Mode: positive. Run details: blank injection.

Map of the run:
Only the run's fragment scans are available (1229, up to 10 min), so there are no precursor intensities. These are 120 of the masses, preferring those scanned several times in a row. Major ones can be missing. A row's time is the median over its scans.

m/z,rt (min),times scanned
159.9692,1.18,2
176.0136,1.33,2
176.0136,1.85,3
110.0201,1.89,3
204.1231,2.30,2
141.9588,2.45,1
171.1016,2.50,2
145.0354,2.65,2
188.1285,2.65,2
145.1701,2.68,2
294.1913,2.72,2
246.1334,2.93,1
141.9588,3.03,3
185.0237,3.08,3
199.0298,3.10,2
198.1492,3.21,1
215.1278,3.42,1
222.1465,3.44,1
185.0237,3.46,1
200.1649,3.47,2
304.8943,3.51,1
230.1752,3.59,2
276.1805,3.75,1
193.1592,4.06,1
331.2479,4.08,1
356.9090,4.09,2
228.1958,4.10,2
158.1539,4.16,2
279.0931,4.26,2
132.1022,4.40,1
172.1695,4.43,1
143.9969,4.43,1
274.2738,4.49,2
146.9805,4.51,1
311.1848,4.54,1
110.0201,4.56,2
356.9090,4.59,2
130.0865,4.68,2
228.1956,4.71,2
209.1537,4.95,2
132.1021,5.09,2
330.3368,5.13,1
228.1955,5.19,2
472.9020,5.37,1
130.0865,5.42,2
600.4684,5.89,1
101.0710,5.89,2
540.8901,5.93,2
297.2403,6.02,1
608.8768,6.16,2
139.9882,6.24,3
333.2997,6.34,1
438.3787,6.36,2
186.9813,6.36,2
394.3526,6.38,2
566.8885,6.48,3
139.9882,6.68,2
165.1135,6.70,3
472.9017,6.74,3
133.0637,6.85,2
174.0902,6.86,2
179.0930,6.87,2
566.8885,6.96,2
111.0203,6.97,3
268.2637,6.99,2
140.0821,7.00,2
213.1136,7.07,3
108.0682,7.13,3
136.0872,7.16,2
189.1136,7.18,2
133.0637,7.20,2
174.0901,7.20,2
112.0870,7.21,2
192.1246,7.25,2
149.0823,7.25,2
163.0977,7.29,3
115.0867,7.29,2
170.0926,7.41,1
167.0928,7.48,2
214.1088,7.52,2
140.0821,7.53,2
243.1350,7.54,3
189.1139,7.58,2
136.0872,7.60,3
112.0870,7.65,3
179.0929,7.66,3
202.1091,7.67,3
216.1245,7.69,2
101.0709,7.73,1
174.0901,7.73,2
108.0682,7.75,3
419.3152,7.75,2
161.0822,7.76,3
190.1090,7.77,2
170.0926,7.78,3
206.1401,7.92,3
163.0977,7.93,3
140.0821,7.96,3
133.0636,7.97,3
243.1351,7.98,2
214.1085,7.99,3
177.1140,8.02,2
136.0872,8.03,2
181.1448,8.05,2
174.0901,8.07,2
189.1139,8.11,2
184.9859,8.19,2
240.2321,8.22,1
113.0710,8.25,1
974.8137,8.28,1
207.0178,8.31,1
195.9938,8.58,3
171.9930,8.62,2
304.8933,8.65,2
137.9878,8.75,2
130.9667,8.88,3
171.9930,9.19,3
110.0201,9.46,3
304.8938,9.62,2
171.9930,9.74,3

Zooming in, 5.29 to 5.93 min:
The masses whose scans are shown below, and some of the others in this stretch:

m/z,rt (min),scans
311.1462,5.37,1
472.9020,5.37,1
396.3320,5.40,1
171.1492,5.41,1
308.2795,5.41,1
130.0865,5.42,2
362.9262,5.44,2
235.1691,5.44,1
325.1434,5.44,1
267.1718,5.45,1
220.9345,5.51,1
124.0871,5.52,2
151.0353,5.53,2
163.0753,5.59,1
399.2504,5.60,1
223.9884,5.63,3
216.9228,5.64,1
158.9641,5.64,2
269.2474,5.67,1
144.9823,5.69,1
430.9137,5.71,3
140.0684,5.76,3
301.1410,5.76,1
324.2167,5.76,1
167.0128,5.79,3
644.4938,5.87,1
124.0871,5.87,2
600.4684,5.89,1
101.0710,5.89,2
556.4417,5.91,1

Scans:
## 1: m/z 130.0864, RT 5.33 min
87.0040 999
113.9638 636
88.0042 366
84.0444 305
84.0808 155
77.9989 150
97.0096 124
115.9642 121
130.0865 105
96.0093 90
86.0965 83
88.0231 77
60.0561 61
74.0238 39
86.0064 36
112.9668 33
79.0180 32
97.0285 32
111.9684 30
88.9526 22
Likely formula C6H11NO2 ([M+H]+, ion C6H12NO2+). Much of the strong signal is not assigned to this ion.

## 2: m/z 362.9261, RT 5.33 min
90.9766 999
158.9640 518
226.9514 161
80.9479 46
Reads as salt cluster ion.

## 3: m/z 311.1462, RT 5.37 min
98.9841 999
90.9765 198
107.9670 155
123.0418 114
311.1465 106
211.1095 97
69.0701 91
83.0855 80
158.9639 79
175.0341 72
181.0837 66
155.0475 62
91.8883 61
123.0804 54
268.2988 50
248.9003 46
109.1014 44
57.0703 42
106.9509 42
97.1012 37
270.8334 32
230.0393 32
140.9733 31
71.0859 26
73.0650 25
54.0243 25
Ion formula probably C14H24NaO6+. This spectrum alone may not be enough to confirm it.
Fragment ions: m/z 311.1465 C14H24NaO6+ (precursor); m/z 181.0837 C8H14NaO3+; m/z 123.0804 C8H11O+; m/z 123.0418 C5H8NaO2+; m/z 109.1014 C8H13+; m/z 83.0855 C6H11+; m/z 69.0701 C5H9+; m/z 57.0703 C4H9+

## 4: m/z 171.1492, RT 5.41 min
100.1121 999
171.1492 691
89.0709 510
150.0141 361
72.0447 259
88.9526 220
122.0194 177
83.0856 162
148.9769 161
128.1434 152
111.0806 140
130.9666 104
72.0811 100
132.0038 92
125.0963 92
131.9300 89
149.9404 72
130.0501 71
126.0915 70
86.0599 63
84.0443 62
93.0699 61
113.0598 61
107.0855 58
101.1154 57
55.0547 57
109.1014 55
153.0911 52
Likely formula C9H18N2O ([M+H]+, ion C9H19N2O+).
Fragment ions: m/z 171.1492 C9H19N2O+ (precursor); m/z 128.1434 C8H18N+ (HNCO lost); m/z 126.0915 C7H12NO+ (C2H7N lost); m/z 125.0963 C8H13O+ (CH6N2 lost); m/z 111.0806 C7H11O+ (C2H8N2 lost); m/z 109.1014 C8H13+ (CH6N2O lost); m/z 107.0855 C8H11+; m/z 100.1121 C6H14N+ (C3H5NO lost); m/z 93.0699 C7H9+; m/z 89.0709 C3H9N2O+ (C6H10 lost); m/z 86.0599 C4H8NO+ (C5H11N lost); m/z 84.0443 C4H6NO+ (C5H13N lost); m/z 83.0856 C6H11+ (C3H8N2O lost); m/z 72.0811 C4H10N+ (C5H9NO lost); m/z 72.0447 C3H6NO+ (C6H13N lost); m/z 55.0547 C4H7+

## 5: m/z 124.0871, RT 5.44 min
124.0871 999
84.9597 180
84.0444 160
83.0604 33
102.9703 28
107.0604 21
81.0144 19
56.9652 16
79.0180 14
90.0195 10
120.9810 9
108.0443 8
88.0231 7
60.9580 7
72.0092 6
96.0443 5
Ion formula probably C6H10N3+. Possibly formed in the source.

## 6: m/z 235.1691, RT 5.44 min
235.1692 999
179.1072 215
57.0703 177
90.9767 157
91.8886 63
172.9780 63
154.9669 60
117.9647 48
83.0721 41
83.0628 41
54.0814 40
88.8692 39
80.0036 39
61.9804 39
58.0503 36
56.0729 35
[M+H]+ of C15H22O2; a weak lead is 3,5-Ditert-butyl-4-hydroxybenzaldehyde, CC(C)(C)c1cc(C=O)cc(C(C)(C)C)c1O or something close to it.

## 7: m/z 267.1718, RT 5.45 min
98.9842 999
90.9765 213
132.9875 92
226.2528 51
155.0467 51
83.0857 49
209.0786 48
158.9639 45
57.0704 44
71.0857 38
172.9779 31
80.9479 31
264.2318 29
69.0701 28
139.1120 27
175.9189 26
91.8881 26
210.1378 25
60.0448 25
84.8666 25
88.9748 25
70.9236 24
[M+H]+ of C12H27O4P; best candidate, uncertain: Tributyl phosphate, CCCCOP(=O)(OCCCC)OCCCC. Likely class: Organic phosphoric acids and derivatives.
Fragment ions: m/z 155.0467 C4H12O4P+; m/z 98.9842 H4O4P+; m/z 83.0857 C6H11+; m/z 57.0704 C4H9+
Structure candidates for C12H27O4P [M+H]+, most likely first: 0.60 Tributyl phosphate, CCCCOP(=O)(OCCCC)OCCCC; 0.06 Triisobutyl phosphate, CC(C)COP(=O)(OCC(C)C)OCC(C)C; 0.34 other

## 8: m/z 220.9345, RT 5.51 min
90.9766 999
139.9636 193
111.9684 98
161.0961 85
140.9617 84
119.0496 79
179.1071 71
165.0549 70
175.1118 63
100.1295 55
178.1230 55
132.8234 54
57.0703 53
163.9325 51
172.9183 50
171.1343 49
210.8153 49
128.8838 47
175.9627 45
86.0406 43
Reads as inorganic or metal-containing ion. A better scan would help confirm this.

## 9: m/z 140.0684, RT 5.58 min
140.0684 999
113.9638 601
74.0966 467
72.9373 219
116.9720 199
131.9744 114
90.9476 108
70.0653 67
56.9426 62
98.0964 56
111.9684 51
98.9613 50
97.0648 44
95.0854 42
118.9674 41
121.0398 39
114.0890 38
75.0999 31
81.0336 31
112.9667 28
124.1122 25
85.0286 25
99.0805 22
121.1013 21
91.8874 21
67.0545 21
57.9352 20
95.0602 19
Small ions: 70.0653 C4H8N+. Formula: undetermined. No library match.

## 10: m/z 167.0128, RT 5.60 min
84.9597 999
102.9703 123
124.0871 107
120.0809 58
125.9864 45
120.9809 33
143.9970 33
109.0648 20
Reads as calcium adduct ion (CaC5H7N2O2+).

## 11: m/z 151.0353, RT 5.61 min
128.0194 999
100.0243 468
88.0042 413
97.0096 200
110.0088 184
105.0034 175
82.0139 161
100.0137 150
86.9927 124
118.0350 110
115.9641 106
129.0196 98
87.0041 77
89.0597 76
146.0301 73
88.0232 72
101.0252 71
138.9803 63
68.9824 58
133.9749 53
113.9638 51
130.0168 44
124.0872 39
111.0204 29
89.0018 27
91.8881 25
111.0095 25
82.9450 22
Reads as magnesium adduct ion (MgC5H7N2O2+). A better scan would help confirm this.

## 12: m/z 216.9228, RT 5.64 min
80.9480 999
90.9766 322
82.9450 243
Reads as salt cluster ion (C2O2ClF3Na3+).

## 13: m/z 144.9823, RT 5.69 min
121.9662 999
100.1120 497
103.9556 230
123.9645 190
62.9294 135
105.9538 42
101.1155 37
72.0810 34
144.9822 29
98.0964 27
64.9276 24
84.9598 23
Reads as inorganic or metal-containing ion.

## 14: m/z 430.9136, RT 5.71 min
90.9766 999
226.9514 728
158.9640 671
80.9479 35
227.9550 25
Reads as salt cluster ion.

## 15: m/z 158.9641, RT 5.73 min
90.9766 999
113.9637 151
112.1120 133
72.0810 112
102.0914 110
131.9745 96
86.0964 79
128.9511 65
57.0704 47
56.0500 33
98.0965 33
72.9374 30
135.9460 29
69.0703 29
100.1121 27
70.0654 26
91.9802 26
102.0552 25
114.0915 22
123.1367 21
Reads as salt cluster ion. A better scan would help confirm this.

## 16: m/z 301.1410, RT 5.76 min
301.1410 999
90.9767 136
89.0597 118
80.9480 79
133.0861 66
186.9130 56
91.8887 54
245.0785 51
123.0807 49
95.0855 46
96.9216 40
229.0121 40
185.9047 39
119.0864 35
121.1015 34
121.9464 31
Ion formula probably C16H22NaO4+. A better scan would help confirm this.

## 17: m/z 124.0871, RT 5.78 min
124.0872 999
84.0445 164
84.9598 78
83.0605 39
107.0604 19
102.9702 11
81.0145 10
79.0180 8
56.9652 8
Ion formula probably C6H10N3+.

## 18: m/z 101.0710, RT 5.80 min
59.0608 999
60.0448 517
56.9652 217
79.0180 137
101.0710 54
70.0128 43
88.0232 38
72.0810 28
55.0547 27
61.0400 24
Ion formula probably C4H9N2O+.
Fragment ions: m/z 101.0710 C4H9N2O+ (precursor); m/z 60.0448 C2H6NO+ (C2H3N lost); m/z 59.0608 C2H7N2+ (C2H2O lost)

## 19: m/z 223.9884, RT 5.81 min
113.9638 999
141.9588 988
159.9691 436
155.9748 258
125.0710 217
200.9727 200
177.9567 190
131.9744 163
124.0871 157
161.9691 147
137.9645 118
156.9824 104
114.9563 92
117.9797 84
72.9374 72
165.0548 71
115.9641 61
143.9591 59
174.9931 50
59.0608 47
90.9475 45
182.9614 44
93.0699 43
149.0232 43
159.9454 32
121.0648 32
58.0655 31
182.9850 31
Reads as inorganic or metal-containing ion.

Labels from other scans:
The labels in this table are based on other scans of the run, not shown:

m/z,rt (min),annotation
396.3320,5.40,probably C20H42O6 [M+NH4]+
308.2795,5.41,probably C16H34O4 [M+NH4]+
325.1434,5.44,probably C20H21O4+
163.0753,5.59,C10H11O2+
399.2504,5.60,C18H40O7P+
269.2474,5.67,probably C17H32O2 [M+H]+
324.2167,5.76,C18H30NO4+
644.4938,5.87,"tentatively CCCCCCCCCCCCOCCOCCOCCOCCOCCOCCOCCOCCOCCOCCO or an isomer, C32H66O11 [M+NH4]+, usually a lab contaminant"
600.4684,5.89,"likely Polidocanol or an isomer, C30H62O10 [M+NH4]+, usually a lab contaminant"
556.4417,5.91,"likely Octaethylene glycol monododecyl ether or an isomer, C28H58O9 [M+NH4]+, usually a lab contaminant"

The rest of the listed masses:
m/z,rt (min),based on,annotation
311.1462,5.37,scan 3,tentatively C14H24NaO6+
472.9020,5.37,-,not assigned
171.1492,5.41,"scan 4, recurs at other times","probably C9H18N2O [M+H]+ (perhaps background, or a peak's tail)"
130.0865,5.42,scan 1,probably C6H11NO2 [M+H]+ (the spectrum may be mixed)
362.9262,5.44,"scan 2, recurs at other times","probably a salt cluster ion (perhaps background, or a peak's tail)"
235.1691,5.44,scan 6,"tentatively 3,5-Ditert-butyl-4-hydroxybenzaldehyde or an isomer, C15H22O2 [M+H]+, usually a lab contaminant"
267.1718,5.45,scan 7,"tentatively Tributyl phosphate, C12H27O4P [M+H]+, usually a lab contaminant"
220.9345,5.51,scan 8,probably an inorganic or metal-containing ion
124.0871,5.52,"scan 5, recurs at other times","tentatively C6H10N3+ (perhaps background, or a peak's tail)"
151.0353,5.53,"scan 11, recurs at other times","probably a magnesium adduct ion (perhaps background, or a peak's tail)"
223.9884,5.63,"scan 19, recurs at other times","probably an inorganic or metal-containing ion (perhaps background, or a peak's tail)"
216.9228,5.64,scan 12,probably a salt cluster ion
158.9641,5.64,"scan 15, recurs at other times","probably a salt cluster ion (perhaps background, or a peak's tail)"
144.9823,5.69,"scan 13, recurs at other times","probably an inorganic or metal-containing ion (perhaps background, or a peak's tail)"
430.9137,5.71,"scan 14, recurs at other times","probably a salt cluster ion (perhaps background, or a peak's tail)"
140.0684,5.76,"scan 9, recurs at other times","not assigned (perhaps background, or a peak's tail)"
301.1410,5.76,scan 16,tentatively C16H22NaO4+
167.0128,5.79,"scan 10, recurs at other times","probably a calcium adduct ion (perhaps background, or a peak's tail)"
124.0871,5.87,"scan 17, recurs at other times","tentatively C6H10N3+ (perhaps background, or a peak's tail)"
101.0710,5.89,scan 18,tentatively C4H9N2O+